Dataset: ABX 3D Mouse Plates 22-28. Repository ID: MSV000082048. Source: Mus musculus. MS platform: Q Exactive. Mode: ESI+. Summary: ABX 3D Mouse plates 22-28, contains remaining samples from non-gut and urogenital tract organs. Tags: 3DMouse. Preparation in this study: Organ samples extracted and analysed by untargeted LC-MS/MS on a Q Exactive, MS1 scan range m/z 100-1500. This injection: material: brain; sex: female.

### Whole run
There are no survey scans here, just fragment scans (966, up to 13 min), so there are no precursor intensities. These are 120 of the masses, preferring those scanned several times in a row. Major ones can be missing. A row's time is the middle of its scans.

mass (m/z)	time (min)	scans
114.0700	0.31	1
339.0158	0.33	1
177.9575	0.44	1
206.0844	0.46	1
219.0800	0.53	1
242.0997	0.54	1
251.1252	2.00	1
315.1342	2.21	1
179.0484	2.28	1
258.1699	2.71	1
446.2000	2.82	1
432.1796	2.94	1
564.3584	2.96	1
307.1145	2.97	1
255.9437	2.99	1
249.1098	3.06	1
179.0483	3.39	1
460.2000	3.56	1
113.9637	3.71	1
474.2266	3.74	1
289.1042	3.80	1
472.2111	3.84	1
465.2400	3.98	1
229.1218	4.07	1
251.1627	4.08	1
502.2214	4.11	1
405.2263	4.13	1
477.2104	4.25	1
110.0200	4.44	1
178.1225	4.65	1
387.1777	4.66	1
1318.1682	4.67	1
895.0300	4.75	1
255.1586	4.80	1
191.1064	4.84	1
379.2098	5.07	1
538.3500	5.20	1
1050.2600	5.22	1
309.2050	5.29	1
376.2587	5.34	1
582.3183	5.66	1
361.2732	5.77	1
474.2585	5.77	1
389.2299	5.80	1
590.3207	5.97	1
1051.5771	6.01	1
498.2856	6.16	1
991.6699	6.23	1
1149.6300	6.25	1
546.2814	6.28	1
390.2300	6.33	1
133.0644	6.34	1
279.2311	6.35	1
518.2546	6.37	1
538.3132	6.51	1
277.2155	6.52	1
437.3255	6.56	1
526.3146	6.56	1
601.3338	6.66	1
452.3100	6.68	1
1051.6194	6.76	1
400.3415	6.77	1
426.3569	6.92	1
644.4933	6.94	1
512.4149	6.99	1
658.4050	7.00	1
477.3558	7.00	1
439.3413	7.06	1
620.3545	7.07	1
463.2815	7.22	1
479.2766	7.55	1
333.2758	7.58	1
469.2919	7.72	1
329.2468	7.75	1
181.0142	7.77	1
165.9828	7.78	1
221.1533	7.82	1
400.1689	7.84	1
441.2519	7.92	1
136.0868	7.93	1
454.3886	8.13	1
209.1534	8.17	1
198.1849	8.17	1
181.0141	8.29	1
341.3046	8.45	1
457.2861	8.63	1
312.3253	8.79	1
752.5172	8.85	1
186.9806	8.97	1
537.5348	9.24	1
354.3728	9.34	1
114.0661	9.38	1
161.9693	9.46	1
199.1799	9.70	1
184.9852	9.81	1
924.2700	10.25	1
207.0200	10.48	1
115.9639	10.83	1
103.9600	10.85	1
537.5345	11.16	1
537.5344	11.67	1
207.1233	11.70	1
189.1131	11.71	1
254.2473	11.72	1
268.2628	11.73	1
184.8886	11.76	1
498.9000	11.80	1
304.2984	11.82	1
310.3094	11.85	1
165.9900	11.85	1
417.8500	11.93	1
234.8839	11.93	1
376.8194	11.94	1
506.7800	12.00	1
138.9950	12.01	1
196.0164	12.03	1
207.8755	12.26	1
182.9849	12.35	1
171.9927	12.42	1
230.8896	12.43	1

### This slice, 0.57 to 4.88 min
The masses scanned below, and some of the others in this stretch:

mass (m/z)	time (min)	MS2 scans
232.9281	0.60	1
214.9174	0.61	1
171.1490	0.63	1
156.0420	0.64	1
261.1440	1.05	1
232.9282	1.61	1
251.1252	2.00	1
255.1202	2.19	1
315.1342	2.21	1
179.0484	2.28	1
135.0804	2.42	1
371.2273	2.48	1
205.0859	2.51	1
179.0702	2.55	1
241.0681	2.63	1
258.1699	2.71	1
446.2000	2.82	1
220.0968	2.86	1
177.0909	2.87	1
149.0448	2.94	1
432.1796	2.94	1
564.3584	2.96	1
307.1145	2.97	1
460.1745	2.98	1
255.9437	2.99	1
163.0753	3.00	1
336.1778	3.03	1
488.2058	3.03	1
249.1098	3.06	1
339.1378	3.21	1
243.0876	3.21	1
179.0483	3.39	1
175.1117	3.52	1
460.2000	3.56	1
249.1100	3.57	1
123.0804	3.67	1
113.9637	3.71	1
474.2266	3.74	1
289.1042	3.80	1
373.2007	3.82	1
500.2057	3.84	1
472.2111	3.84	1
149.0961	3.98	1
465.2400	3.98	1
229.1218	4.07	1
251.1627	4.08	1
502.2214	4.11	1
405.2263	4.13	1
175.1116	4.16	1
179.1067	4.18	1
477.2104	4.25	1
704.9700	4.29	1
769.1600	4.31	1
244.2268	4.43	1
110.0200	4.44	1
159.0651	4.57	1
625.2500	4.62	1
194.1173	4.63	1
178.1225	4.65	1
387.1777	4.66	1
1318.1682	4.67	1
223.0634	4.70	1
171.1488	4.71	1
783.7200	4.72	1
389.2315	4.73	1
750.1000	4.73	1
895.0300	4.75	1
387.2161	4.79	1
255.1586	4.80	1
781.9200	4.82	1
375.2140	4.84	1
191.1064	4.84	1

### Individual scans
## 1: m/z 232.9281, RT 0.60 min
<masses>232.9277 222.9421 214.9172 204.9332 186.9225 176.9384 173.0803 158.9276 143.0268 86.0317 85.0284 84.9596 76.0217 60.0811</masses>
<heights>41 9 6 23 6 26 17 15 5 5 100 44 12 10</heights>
Reads as inorganic or metal-containing ion.

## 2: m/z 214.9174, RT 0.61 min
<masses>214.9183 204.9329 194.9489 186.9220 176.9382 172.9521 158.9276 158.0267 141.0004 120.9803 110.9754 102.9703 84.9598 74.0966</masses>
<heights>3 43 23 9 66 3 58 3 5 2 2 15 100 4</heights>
Reads as inorganic or metal-containing ion.

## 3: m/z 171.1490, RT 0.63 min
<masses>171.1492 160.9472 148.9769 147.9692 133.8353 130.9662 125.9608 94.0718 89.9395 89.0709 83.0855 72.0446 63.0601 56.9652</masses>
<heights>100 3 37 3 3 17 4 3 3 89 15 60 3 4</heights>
Tentatively 3-Cyclohexyl-1,1-dimethylurea, CN(C)C(=O)NC1CCCCC1 (C9H18N2O, [M+H]+).
Structure candidates for C9H18N2O [M+H]+, most likely first: 3-Cyclohexyl-1,1-dimethylurea, CN(C)C(=O)NC1CCCCC1 (0.58); not listed (0.42)

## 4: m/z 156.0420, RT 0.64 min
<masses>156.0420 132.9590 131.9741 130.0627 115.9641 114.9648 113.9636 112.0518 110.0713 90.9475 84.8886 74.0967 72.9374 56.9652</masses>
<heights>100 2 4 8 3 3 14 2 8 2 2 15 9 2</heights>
Reads as inorganic or metal-containing ion. A better scan would help confirm this.

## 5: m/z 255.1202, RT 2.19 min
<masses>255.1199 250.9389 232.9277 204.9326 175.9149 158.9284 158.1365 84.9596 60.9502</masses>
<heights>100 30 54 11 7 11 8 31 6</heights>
Reads as inorganic or metal-containing ion.

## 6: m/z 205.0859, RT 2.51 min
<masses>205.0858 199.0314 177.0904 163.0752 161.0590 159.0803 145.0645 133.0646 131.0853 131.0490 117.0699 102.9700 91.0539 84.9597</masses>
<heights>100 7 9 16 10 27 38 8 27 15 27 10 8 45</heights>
Losses from the precursor: C2H2O to 163.0752, CH2O2 to 159.0803, C2H4O2 to 145.0645, C2H2O3 to 131.0853. Assigned product ions: 159.0803 C11H11O+, 145.0645 C10H9O+, 131.0853 C10H11+. Best ion formula, uncertain: C12H13O3+.

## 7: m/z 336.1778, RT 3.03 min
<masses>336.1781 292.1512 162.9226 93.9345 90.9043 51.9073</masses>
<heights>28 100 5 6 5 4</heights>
Best ion formula, uncertain: C16H27NNaO5+.

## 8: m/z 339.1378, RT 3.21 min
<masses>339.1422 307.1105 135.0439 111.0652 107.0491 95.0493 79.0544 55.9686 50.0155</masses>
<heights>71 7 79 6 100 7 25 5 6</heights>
Low-mass fragments fit 107.0491 C7H7O+, 95.0493 C6H7O+, 79.0544 C6H7+. Tentative formulas, best first: C24H19O2+, score 0.86.

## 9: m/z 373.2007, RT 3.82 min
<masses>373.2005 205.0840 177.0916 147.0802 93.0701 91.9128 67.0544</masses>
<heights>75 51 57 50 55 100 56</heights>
Ion C22H29O5+, likely [M+H]+ of C22H28O5; structure open.
Structure candidates for C22H28O5 [M+H]+, most likely first: Prednylidene, C=C1CC2C3CCC4=CC(=O)C=CC4(C)C3C(O)CC2(C)C1(O)C(=O)CO (0.41); COC1=CC(C)C2CC3OC=CC4C(C)=C(OC)C(=O)C(C2(C)C1=O)C34C (0.15); CCOC(=O)CC1CCCC1=CCc1c(O)c2c(c(C)c1CC)COC2=O (0.07); CCC(=O)c1cc(OC)ccc1CCC1(C2CCCC2)CC(=O)CC(=O)O1 (0.04); not listed (0.33)

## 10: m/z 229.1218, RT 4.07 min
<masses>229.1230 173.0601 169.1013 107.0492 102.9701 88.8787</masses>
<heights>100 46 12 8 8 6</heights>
Losses from the precursor: C4H8 to 173.0601, C2H4O2 to 169.1013. Ion C15H17O2+, likely [M+H]+ of C15H16O2; structure open.

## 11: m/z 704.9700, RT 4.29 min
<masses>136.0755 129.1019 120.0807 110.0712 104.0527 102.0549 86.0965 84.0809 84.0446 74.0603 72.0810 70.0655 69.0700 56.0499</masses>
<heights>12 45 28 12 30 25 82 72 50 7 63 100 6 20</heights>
Low-mass fragments fit 86.0965 C5H12N+, 84.0809 C5H10N+, 84.0446 C4H6NO+, 72.0810 C4H10N+, 70.0655 C4H8N+. Often a marker: 86.0965 (leucine or isoleucine immonium), 84.0809 (lysine or pipecolate immonium), 84.0446 (glutamate or glutamine fragment); isomers are possible.

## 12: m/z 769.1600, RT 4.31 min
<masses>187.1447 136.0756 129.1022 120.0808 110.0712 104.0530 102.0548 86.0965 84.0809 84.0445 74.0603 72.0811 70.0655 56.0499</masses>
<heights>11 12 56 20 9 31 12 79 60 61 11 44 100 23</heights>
Low-mass fragments fit 129.1022 C6H13N2O+, 86.0965 C5H12N+, 84.0809 C5H10N+, 84.0445 C4H6NO+, 70.0655 C4H8N+. Often a marker: 86.0965 (leucine or isoleucine immonium), 84.0809 (lysine or pipecolate immonium), 84.0445 (glutamate or glutamine fragment); isomers are possible.

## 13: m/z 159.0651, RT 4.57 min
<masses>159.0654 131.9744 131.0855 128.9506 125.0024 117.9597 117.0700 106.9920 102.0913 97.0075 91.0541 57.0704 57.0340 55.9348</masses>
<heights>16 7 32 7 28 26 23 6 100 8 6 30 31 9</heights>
Best ion formula, uncertain: C7H11O4+. A better scan would help confirm this.

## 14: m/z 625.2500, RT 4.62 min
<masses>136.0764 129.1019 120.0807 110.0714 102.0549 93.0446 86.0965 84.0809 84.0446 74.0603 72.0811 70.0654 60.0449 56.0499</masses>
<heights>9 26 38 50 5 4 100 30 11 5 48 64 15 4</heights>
Low-mass fragments fit 120.0807 C8H10N+, 110.0714 C5H8N3+, 86.0965 C5H12N+, 72.0811 C4H10N+, 70.0654 C4H8N+. Often a marker: 120.0807 (phenylalanine immonium), 110.0714 (histidine immonium), 86.0965 (leucine or isoleucine immonium); isomers are possible. Tentative formulas, best first: C31H37N4O10+, score 0.08.

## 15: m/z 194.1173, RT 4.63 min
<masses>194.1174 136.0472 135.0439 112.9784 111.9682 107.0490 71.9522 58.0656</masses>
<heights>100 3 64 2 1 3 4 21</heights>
Losses from the precursor: C3H9N to 135.0439. Fragments: 135.0439 C8H7O2+, 107.0490 C7H7O+, 58.0656 C3H8N+. Tentatively (4-carboxyphenyl)methyl-trimethylazanium, C[N+](C)(C)Cc1ccc(C(=O)O)cc1 (C11H16NO2, [M]+).
Structure candidates for C11H16NO2 [M]+, most likely first: (4-carboxyphenyl)methyl-trimethylazanium, C[N+](C)(C)Cc1ccc(C(=O)O)cc1 (0.57); (3-carboxyphenyl)methyl-trimethylazanium, C[N+](C)(C)Cc1cccc(C(=O)O)c1 (0.06); not listed (0.37)

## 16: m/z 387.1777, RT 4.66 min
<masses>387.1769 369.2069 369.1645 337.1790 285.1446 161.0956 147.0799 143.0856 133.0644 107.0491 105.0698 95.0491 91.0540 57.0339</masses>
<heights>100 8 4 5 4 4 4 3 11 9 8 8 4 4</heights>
Assigned product ions: 133.0644 C9H9O+, 107.0491 C7H7O+. Ion C20H28NaO6+, likely [M+Na]+ of C20H28O6; structure open.

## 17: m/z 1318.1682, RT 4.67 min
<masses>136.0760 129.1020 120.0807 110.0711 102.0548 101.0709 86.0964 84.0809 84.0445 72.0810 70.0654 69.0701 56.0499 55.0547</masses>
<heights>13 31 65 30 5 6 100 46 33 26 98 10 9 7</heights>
Low-mass fragments fit 120.0807 C8H10N+, 86.0964 C5H12N+, 84.0809 C5H10N+, 84.0445 C4H6NO+, 70.0654 C4H8N+. Often a marker: 120.0807 (phenylalanine immonium), 86.0964 (leucine or isoleucine immonium), 84.0809 (lysine or pipecolate immonium); isomers are possible.

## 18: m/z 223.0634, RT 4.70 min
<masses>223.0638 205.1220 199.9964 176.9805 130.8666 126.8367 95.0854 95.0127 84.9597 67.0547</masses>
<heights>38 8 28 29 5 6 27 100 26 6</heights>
Low-mass fragments fit 95.0854 C7H11+, 67.0547 C5H7+.

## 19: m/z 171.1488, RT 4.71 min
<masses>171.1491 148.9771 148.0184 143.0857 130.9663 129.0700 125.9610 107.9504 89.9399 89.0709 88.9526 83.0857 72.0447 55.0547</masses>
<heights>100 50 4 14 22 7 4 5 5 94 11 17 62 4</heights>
Tentatively 3-Cyclohexyl-1,1-dimethylurea, CN(C)C(=O)NC1CCCCC1 (C9H18N2O, [M+H]+).
Structure candidates for C9H18N2O [M+H]+, most likely first: 3-Cyclohexyl-1,1-dimethylurea, CN(C)C(=O)NC1CCCCC1 (0.59); not listed (0.41)

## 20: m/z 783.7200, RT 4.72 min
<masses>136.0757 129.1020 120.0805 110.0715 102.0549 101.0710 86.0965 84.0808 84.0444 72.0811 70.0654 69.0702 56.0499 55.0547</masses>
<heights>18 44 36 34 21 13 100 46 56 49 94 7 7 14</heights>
Low-mass fragments fit 86.0965 C5H12N+, 84.0808 C5H10N+, 84.0444 C4H6NO+, 72.0811 C4H10N+, 70.0654 C4H8N+. Often a marker: 86.0965 (leucine or isoleucine immonium), 84.0808 (lysine or pipecolate immonium), 84.0444 (glutamate or glutamine fragment); isomers are possible.

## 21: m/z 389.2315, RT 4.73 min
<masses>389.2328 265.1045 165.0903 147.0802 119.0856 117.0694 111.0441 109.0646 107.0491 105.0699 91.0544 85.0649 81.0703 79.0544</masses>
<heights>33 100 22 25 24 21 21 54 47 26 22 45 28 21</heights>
Best ion formula, uncertain: C23H33O5+.

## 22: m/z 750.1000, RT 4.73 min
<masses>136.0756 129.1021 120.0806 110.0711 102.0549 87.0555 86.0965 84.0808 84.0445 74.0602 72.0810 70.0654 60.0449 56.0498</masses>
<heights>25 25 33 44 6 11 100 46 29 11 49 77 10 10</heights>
Low-mass fragments fit 110.0711 C5H8N3+, 86.0965 C5H12N+, 84.0808 C5H10N+, 72.0810 C4H10N+, 70.0654 C4H8N+. Often a marker: 110.0711 (histidine immonium), 86.0965 (leucine or isoleucine immonium), 84.0808 (lysine or pipecolate immonium); isomers are possible.

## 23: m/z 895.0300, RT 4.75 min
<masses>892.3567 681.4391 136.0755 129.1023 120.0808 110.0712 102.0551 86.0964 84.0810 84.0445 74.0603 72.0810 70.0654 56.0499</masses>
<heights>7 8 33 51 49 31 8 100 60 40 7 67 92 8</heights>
Low-mass fragments fit 129.1023 C6H13N2O+, 86.0964 C5H12N+, 84.0810 C5H10N+, 72.0810 C4H10N+, 70.0654 C4H8N+. Often a marker: 86.0964 (leucine or isoleucine immonium), 84.0810 (lysine or pipecolate immonium), 70.0654 (proline immonium); isomers are possible.

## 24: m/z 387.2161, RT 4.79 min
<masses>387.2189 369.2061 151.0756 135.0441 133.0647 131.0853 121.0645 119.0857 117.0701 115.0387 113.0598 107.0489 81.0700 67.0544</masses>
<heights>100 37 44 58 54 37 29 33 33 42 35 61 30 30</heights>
Fragment formulas: 151.0756 C9H11O2+, 135.0441 C8H7O2+, 133.0647 C9H9O+, 107.0489 C7H7O+. Composition C23H31O5+; not identified further.

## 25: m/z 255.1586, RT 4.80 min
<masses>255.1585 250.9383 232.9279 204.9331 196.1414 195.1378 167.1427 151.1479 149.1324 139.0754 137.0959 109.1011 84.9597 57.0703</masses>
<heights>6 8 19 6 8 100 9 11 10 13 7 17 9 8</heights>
Losses from the precursor: C2H4O2 to 195.1378, C6H10O4 to 109.1011. Fragments: 195.1378 C12H19O2+, 109.1011 C8H13+. Ion C14H23O4+, likely [M+H]+ of C14H22O4; structure open.

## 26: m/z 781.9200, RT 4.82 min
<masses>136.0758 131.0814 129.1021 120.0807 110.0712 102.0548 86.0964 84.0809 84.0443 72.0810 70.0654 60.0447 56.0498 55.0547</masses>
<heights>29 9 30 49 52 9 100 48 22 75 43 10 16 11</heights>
Low-mass fragments fit 120.0807 C8H10N+, 110.0712 C5H8N3+, 86.0964 C5H12N+, 84.0809 C5H10N+, 72.0810 C4H10N+. Often a marker: 120.0807 (phenylalanine immonium), 110.0712 (histidine immonium), 86.0964 (leucine or isoleucine immonium); isomers are possible.

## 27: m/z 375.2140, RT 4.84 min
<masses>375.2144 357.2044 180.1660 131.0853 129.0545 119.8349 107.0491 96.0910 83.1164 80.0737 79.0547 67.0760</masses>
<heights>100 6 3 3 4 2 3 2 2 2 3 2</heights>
Losses from the precursor: H2O to 357.2044. Ion C20H32NaO5+, likely [M+Na]+ of C20H32O5; structure open.
Structure candidates for C20H32O5 [M+Na]+, most likely first: Prostaglandin E2, CCCCCC(O)C=CC1C(O)CC(=O)C1CC=CCCCC(=O)O (0.46); Prostaglandin H2, CCCCCC(O)C=CC1C2CC(OO2)C1CC=CCCCC(=O)O (0.09); PGI2, CCCCCC(O)C=CC1C(O)CC2OC(=CCCCC(=O)O)CC21 (0.08); PGD2 (LMFA03010004), CCCCCC(O)C=CC1C(=O)CC(O)C1CC=CCCCC(=O)O (0.07); not listed (0.30)

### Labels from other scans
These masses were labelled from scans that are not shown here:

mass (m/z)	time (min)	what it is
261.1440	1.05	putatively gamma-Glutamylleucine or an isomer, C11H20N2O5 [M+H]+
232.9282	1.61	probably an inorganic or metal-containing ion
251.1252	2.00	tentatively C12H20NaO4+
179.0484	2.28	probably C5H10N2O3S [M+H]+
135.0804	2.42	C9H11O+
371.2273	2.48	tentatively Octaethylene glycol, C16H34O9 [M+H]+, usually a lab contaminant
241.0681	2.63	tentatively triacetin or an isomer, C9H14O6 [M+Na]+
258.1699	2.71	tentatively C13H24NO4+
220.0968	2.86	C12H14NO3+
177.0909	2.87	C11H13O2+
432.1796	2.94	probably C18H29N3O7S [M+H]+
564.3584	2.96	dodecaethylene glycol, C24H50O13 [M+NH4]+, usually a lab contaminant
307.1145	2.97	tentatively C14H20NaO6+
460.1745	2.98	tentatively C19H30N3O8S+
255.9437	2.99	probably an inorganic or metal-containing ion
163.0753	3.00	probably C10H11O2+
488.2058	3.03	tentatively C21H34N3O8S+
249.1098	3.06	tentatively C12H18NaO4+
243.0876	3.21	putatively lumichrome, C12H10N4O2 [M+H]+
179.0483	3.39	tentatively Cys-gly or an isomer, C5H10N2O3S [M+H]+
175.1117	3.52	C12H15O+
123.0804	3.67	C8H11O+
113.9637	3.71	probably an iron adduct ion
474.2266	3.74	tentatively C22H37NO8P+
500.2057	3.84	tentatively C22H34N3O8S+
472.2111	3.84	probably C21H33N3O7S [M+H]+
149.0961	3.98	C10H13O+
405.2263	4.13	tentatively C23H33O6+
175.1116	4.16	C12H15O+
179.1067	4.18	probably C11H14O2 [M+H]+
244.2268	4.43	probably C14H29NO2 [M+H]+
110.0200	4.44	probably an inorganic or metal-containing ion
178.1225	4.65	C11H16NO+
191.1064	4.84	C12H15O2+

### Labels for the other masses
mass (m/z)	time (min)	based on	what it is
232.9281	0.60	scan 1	probably an inorganic or metal-containing ion
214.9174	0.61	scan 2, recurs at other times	probably an inorganic or metal-containing ion (perhaps background, or a peak's tail)
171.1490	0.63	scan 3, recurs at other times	tentatively 3-Cyclohexyl-1,1-dimethylurea, C9H18N2O [M+H]+ (perhaps background, or a peak's tail)
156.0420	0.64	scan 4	probably an inorganic or metal-containing ion
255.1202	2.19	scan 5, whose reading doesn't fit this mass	unknown
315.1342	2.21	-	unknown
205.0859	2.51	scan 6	tentatively C12H13O3+
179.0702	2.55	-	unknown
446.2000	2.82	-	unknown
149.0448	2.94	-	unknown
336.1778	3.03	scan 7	tentatively C16H27NNaO5+
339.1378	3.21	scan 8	unknown
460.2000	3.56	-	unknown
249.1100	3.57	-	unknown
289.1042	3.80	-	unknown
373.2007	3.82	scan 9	probably C22H28O5 [M+H]+
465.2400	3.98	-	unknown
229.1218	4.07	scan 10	probably C15H16O2 [M+H]+
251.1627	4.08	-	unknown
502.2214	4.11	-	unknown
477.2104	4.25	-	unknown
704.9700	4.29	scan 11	unknown
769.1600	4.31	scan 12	unknown
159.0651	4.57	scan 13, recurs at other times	tentatively C7H11O4+ (perhaps background, or a peak's tail)
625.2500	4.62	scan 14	unknown
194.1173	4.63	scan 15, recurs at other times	tentatively (4-carboxyphenyl)methyl-trimethylazanium, C11H16NO2 [M]+, usually a lab contaminant (perhaps background, or a peak's tail)
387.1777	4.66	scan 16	probably C20H28O6 [M+Na]+
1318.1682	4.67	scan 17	unknown
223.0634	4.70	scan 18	unknown
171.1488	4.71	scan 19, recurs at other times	tentatively 3-Cyclohexyl-1,1-dimethylurea, C9H18N2O [M+H]+ (perhaps background, or a peak's tail)
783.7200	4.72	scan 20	unknown
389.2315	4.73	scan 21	tentatively C23H33O5+
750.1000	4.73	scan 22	unknown
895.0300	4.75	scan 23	unknown
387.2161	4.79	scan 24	C23H31O5+
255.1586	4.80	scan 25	probably C14H22O4 [M+H]+
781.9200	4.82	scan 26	unknown
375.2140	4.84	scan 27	probably C20H32O5 [M+Na]+